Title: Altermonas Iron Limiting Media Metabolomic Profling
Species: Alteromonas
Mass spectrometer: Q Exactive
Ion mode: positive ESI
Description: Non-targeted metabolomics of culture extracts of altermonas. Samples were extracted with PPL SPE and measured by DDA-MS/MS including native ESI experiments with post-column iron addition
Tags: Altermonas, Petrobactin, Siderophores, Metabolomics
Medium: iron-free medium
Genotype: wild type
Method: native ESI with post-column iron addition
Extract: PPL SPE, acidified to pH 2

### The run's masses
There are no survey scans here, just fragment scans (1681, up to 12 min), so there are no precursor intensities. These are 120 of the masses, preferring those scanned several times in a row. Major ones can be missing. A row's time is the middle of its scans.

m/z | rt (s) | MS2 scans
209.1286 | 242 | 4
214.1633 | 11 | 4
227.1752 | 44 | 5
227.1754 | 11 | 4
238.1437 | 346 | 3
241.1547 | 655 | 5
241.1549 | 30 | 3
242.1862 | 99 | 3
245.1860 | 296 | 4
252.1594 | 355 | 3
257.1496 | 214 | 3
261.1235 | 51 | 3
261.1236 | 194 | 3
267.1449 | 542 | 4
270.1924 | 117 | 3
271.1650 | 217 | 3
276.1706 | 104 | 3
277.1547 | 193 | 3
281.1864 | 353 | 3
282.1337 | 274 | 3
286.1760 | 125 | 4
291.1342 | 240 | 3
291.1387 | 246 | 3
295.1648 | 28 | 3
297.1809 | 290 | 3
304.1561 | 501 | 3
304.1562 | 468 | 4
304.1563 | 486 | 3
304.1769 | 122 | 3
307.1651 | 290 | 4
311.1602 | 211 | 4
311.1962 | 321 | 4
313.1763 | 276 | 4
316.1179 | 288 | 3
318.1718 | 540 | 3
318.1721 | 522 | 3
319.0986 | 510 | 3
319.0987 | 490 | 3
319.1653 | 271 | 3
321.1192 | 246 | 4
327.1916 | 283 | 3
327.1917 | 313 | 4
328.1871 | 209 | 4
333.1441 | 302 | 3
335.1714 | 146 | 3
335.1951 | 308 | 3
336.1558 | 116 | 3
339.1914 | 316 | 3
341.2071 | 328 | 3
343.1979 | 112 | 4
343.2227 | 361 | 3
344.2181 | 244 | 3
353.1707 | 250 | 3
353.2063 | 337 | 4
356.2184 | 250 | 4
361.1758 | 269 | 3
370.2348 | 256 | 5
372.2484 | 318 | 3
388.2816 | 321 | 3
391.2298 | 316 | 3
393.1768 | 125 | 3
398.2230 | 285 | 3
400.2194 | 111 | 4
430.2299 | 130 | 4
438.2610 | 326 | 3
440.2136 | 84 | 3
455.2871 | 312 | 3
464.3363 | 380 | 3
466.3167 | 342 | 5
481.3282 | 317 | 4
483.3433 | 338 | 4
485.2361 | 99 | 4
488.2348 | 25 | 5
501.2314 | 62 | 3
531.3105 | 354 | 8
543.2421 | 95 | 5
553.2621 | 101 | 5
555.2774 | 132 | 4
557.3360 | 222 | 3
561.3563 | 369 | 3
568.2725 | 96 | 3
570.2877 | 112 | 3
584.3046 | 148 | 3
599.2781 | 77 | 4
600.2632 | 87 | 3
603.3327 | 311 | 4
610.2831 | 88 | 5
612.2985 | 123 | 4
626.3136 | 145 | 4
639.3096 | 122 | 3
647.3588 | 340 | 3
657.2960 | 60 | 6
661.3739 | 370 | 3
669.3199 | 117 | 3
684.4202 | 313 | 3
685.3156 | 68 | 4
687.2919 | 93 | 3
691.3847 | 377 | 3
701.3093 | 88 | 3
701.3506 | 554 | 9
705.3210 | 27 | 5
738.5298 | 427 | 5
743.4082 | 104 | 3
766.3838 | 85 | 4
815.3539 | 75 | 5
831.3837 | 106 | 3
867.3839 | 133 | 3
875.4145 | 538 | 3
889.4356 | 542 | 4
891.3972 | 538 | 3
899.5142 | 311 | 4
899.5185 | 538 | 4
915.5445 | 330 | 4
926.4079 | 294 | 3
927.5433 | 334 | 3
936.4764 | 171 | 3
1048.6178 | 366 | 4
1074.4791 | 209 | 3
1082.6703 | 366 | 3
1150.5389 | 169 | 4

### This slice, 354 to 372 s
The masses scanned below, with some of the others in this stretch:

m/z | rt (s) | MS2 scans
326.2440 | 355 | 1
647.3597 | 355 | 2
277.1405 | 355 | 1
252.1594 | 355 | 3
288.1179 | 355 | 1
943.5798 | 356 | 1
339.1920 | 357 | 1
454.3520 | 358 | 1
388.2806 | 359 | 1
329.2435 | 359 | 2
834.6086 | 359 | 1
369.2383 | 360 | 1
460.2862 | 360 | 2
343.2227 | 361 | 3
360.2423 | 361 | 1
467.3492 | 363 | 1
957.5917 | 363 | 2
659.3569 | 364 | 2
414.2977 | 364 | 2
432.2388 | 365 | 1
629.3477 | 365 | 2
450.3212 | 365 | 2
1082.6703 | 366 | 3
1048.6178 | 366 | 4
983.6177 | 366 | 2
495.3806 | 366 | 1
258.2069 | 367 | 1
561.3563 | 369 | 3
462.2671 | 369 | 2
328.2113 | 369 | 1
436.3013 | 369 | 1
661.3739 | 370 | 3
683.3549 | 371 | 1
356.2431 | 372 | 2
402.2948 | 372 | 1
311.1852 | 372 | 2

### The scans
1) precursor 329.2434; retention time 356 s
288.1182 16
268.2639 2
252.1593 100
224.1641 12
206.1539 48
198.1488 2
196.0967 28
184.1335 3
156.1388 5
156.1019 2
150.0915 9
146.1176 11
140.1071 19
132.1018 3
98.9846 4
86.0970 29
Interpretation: Fragments with one fitting formula: 156.1388 C9H18NO+, 86.0970 C5H12N+. Commonly read as 86.0970 (leucine or isoleucine immonium), though other structures fit. Ranked ion formulas (unconfirmed): C17H33N2O4+ 0.12.

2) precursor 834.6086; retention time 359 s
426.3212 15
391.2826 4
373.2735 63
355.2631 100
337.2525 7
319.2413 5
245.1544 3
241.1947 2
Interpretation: Composition C48H84NO10+; not identified further. (p = 0.95).
Peak formulas, by exact mass: 319.2413 C24H31+; 337.2525 C24H33O+; 355.2631 C24H35O2+; 373.2735 C24H37O3+; 426.3212 C24H44NO5+

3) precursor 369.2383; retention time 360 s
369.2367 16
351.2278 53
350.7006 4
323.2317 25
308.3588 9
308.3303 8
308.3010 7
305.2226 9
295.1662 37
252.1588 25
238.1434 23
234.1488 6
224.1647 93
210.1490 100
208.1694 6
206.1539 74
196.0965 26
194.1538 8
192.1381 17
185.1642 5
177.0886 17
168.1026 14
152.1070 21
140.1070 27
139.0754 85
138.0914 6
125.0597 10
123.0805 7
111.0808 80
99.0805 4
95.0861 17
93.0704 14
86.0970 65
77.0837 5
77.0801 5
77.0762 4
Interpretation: Composition C19H33N2O5+; not identified further. (p = 0.98). Class: Carboxylic acids and derivatives.
Peak formulas, by exact mass: 86.0970 C5H12N+; 93.0704 C7H9+; 95.0861 C7H11+; 99.0805 C6H11O+; 111.0808 C7H11O+; 123.0805 C8H11O+; 125.0597 C7H9O2+; 138.0914 C8H12NO+; 139.0754 C8H11O2+; 140.1070 C8H14NO+; 152.1070 C9H14NO+; 168.1026 C9H14NO2+; 185.1642 C10H21N2O+; 192.1381 C12H18NO+; 194.1538 C12H20NO+; 196.0965 C10H14NO3+; 206.1539 C13H20NO+; 208.1694 C13H22NO+; 210.1490 C12H20NO2+; 224.1647 C13H22NO2+; 234.1488 C14H20NO2+; 238.1434 C13H20NO3+; 252.1588 C14H22NO3+; 295.1662 C15H23N2O4+ (C4H10O lost); 305.2226 C18H29N2O2+ (CH2O2 + H2O lost); 323.2317 C18H31N2O3+ (CH2O2 lost); 351.2278 C19H31N2O4+ (H2O lost); 369.2367 C19H33N2O5+ (precursor)

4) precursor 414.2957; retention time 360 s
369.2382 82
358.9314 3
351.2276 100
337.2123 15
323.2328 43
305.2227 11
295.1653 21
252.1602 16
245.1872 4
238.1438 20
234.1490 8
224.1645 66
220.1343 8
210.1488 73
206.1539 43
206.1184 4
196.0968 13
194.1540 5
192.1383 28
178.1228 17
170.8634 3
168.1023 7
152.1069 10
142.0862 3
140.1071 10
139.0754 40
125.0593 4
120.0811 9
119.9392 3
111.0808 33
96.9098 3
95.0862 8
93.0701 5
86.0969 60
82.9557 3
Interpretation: Neutral losses: C2H7N to 369.2382, C3H9NO2 to 323.2328. Fragments with one fitting formula: 140.1071 C8H14NO+, 120.0811 C8H10N+, 111.0808 C7H11O+, 95.0862 C7H11+, 86.0969 C5H12N+. Commonly read as 86.0969 (leucine or isoleucine immonium), though other structures fit. Ranked ion formulas (unconfirmed): C21H40N3O5+ 0.41.

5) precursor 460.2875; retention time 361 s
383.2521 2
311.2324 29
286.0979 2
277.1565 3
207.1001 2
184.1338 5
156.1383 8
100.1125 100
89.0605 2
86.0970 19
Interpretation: Likely formula C22H41N3O5S ([M+H]+, ion C22H42N3O5S+). (p = 0.71). Class: Carboxylic acids and derivatives.
Peak formulas, by exact mass: 86.0970 C5H12N+; 100.1125 C6H14N+; 156.1383 C9H18NO+; 184.1338 C10H18NO2+; 311.2324 C17H31N2O3+

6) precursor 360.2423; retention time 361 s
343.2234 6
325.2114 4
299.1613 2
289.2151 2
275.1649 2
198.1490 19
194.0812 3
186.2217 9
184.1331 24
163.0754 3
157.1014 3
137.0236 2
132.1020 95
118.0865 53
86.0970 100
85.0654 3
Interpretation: Fragments with one fitting formula: 118.0865 C5H12NO2+, 86.0970 C5H12N+. Commonly read as 86.0970 (leucine or isoleucine immonium), though other structures fit.

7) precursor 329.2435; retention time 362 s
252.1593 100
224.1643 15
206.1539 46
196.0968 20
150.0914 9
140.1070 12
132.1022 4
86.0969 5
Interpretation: Fragments with one fitting formula: 86.0969 C5H12N+. Ranked ion formulas (unconfirmed): C17H33N2O4+ 0.35.

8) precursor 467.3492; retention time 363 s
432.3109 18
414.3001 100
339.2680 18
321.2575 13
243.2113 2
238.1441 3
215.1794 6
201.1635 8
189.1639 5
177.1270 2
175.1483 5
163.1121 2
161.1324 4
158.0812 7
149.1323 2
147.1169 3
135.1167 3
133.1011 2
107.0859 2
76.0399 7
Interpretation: Formula C26H43NO5, ion [M+NH4]+. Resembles Glycoursodeoxycholic acid (CC(CCC(=O)NCC(=O)O)C1CCC2C3C(O)CC4CC(O)CCC4(C)C3CCC12C) but not peak for peak; possibly an isomer. (Lipids and lipid-like molecules / Steroids and steroid derivatives).
Peak formulas, by exact mass: 76.0399 C2H6NO2+; 133.1011 C10H13+; 147.1169 C11H15+; 149.1323 C11H17+; 158.0812 C7H12NO3+; 161.1324 C12H17+; 163.1121 C11H15O+; 175.1483 C13H19+; 177.1270 C12H17O+; 189.1639 C14H21+; 201.1635 C15H21+; 215.1794 C16H23+; 321.2575 C24H33+; 339.2680 C24H35O+; 414.3001 C26H40NO3+ (2 H2O + NH3 lost); 432.3109 C26H42NO4+ (H2O + NH3 lost)

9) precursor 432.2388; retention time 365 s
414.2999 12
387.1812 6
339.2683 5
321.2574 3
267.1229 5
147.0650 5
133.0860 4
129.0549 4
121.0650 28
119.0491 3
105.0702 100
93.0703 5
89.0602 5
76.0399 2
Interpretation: Ranked ion formulas (unconfirmed): C24H34NO6+ 0.70. Under C24H34NO6+: peaks explained: 387.1812 C22H27O6+, 267.1229 C14H19O5+, 147.0650 C6H11O4+, 121.0650 C8H9O+, 105.0702 C8H9+, 93.0703 C7H9+.

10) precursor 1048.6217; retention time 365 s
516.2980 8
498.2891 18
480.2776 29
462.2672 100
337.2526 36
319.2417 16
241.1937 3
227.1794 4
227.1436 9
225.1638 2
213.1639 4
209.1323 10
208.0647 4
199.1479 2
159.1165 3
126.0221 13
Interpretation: Composition C52H94N3O14S2+; not identified further. This ion alone may not settle the call. (p = 0.90).
Peak formulas, by exact mass: 126.0221 C2H8NO3S+; 213.1639 C16H21+; 227.1436 C16H19O+

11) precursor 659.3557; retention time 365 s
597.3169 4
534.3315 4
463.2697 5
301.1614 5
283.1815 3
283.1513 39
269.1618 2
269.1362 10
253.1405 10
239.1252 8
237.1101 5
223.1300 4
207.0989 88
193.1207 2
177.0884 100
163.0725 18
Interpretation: Ranked ion formulas (unconfirmed): C38H52NaO8+ 0.09.

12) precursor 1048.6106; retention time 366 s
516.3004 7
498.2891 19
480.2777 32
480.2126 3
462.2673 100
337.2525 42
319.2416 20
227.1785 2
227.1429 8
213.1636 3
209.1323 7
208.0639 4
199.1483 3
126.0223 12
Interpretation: Ion formula probably C52H94N3O14S2+. This ion alone may not settle the call. (p = 0.83).
Peak formulas, by exact mass: 126.0223 C2H8NO3S+; 208.0639 C7H14NO4S+; 227.1429 C16H19O+

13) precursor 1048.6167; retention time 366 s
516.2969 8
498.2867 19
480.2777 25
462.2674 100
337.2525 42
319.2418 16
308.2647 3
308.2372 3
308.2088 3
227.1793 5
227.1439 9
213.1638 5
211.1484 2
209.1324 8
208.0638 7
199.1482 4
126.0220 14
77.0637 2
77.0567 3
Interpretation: Composition C52H94N3O14S2+; not identified further. This ion alone may not settle the call. (p = 0.97).
Peak formulas, by exact mass: 126.0220 C2H8NO3S+; 208.0638 C7H14NO4S+; 213.1638 C16H21+; 227.1439 C16H19O+; 227.1793 C17H23+

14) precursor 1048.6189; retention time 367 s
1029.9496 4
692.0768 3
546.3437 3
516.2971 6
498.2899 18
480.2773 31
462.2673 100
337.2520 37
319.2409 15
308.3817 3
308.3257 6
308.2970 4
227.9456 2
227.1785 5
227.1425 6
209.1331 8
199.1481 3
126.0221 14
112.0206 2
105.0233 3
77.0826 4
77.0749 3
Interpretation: Composition C52H94N3O14S2+; not identified further. This ion alone may not settle the call. (p = 0.95).
Peak formulas, by exact mass: 126.0221 C2H8NO3S+; 209.1331 C16H17+; 227.1425 C16H19O+; 227.1785 C17H23+

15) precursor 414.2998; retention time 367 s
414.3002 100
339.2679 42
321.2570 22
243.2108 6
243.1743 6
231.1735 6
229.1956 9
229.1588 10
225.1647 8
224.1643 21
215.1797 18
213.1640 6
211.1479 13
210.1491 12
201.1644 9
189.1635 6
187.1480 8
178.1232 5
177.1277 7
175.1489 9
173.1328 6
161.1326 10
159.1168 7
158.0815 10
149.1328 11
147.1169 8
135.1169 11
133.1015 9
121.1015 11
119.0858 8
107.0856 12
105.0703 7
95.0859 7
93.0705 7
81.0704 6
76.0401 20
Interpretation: Composition C26H40NO3+; not identified further. (p = 1.00). Class: Steroids and steroid derivatives.
Peak formulas, by exact mass: 76.0401 C2H6NO2+; 81.0704 C6H9+; 93.0705 C7H9+; 95.0859 C7H11+; 105.0703 C8H9+; 107.0856 C8H11+; 119.0858 C9H11+; 121.1015 C9H13+; 133.1015 C10H13+; 135.1169 C10H15+; 147.1169 C11H15+; 149.1328 C11H17+; 158.0815 C7H12NO3+; 159.1168 C12H15+; 161.1326 C12H17+; 173.1328 C13H17+; 175.1489 C13H19+; 177.1277 C12H17O+; 178.1232 C11H16NO+; 187.1480 C14H19+; 189.1635 C14H21+; 201.1644 C15H21+; 210.1491 C12H20NO2+; 211.1479 C16H19+; 213.1640 C16H21+; 215.1797 C16H23+; 224.1643 C13H22NO2+; 229.1588 C16H21O+; 229.1956 C17H25+; 231.1735 C16H23O+; 243.1743 C17H23O+; 243.2108 C18H27+; 321.2570 C24H33+ (C2H7NO3 lost); 339.2679 C24H35O+ (C2H5NO2 lost); 414.3002 C26H40NO3+ (precursor)

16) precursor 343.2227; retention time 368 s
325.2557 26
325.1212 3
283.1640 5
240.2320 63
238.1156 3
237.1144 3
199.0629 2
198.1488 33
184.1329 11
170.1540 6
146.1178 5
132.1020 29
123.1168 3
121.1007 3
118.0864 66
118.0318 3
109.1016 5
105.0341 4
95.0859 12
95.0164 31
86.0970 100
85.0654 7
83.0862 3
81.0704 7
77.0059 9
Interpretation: Likely formula C17H30N2O5 ([M+H]+, ion C17H31N2O5+). (p = 0.93). Class: Carboxylic acids and derivatives.
Peak formulas, by exact mass: 81.0704 C6H9+; 85.0654 C5H9O+; 86.0970 C5H12N+; 95.0859 C7H11+; 105.0341 C7H5O+; 109.1016 C8H13+; 118.0864 C5H12NO2+; 132.1020 C6H14NO2+; 146.1178 C7H16NO2+; 170.1540 C10H20NO+; 184.1329 C10H18NO2+; 198.1488 C11H20NO2+; 240.2320 C15H30NO+; 283.1640 C14H23N2O4+ (C3H8O lost)
Structure candidates for C17H30N2O5 [M+H]+, most likely first: 0.07 CC(C)CC(=O)C(=O)NC(CC(C)C)C(=O)NC(C(=O)O)C(C)C (in silico); 0.03 CCC(C)C(=O)C(=O)NC(CC(C)C)C(=O)NC(C(=O)O)C(C)C (in silico); 0.90 something else

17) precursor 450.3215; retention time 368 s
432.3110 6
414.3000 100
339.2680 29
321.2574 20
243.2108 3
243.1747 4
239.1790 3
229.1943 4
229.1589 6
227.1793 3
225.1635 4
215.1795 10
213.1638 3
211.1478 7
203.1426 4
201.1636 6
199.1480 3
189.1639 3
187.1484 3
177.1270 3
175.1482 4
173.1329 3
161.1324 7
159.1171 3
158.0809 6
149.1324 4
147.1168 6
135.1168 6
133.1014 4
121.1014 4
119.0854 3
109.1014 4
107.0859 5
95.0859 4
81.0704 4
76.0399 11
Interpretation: Appears at about the same time as scan 8, and together they fit one molecule, C26H43NO5, as [M+NH4]+ there and [M+H]+ here. Glycoursodeoxycholic acid, CC(CCC(=O)NCC(=O)O)C1CCC2C3C(O)CC4CC(O)CCC4(C)C3CCC12C or a close isomer (C26H43NO5, [M+H]+). (p = 0.98). Class: Steroids and steroid derivatives.
Peak formulas, by exact mass: 76.0399 C2H6NO2+; 95.0859 C7H11+; 107.0859 C8H11+; 133.1014 C10H13+; 135.1168 C10H15+; 147.1168 C11H15+; 149.1324 C11H17+; 158.0809 C7H12NO3+; 161.1324 C12H17+; 201.1636 C15H21+; 203.1426 C14H19O+; 211.1478 C16H19+; 215.1795 C16H23+; 225.1635 C17H21+; 229.1589 C16H21O+; 229.1943 C17H25+; 321.2574 C24H33+; 339.2680 C24H35O+; 414.3000 C26H40NO3+ (2 H2O lost); 432.3110 C26H42NO4+ (H2O lost)

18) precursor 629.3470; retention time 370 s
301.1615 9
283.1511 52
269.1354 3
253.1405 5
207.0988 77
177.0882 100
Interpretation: Ion formula probably C29H54N2NaO9S+. This ion alone may not settle the call. (p = 0.55).
Peak formulas, by exact mass: 177.0882 C9H14NaO2+; 207.0988 C10H16NaO3+

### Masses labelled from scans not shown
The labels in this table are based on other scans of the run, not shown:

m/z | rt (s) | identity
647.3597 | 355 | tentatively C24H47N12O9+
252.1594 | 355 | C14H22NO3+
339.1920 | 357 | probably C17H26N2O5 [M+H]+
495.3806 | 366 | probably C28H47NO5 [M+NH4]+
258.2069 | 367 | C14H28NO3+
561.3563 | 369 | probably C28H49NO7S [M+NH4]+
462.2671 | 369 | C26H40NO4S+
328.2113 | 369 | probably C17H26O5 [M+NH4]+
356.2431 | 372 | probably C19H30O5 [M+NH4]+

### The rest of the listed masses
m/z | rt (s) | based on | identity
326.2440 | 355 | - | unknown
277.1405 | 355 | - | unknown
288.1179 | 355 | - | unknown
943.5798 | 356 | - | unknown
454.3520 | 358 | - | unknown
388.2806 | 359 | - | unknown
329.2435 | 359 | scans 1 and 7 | unknown
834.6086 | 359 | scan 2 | C48H84NO10+
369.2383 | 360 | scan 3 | C19H33N2O5+
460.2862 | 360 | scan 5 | probably C22H41N3O5S [M+H]+
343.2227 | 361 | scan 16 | probably C17H30N2O5 [M+H]+
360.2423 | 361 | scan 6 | unknown
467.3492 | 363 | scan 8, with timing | probably [M+NH4]+ of the molecule that gives 450.3212 (Glycoursodeoxycholic acid or an isomer)
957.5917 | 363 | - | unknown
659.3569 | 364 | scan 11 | unknown
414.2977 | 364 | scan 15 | C26H40NO3+
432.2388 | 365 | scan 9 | unknown
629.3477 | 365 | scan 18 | tentatively C29H54N2NaO9S+
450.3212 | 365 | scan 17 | Glycoursodeoxycholic acid or an isomer, C26H43NO5 [M+H]+
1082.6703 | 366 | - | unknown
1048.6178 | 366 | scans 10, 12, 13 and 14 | probably C52H94N3O14S2+
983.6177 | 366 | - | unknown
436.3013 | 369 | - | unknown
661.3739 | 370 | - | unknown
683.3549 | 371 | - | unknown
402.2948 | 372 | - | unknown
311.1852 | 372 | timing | probably [M+H]+ of the molecule that gives 328.2113 (C17H26O5)

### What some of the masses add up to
- At 365 s, 2 masses probably come from one molecule, Glycoursodeoxycholic acid or an isomer (C26H43NO5): 450.3212 [M+H]+ and 467.3492 [M+NH4]+.
- At 369 s, 2 masses probably come from one molecule, C17H26O5: 328.2113 [M+NH4]+ and 311.1852 [M+H]+.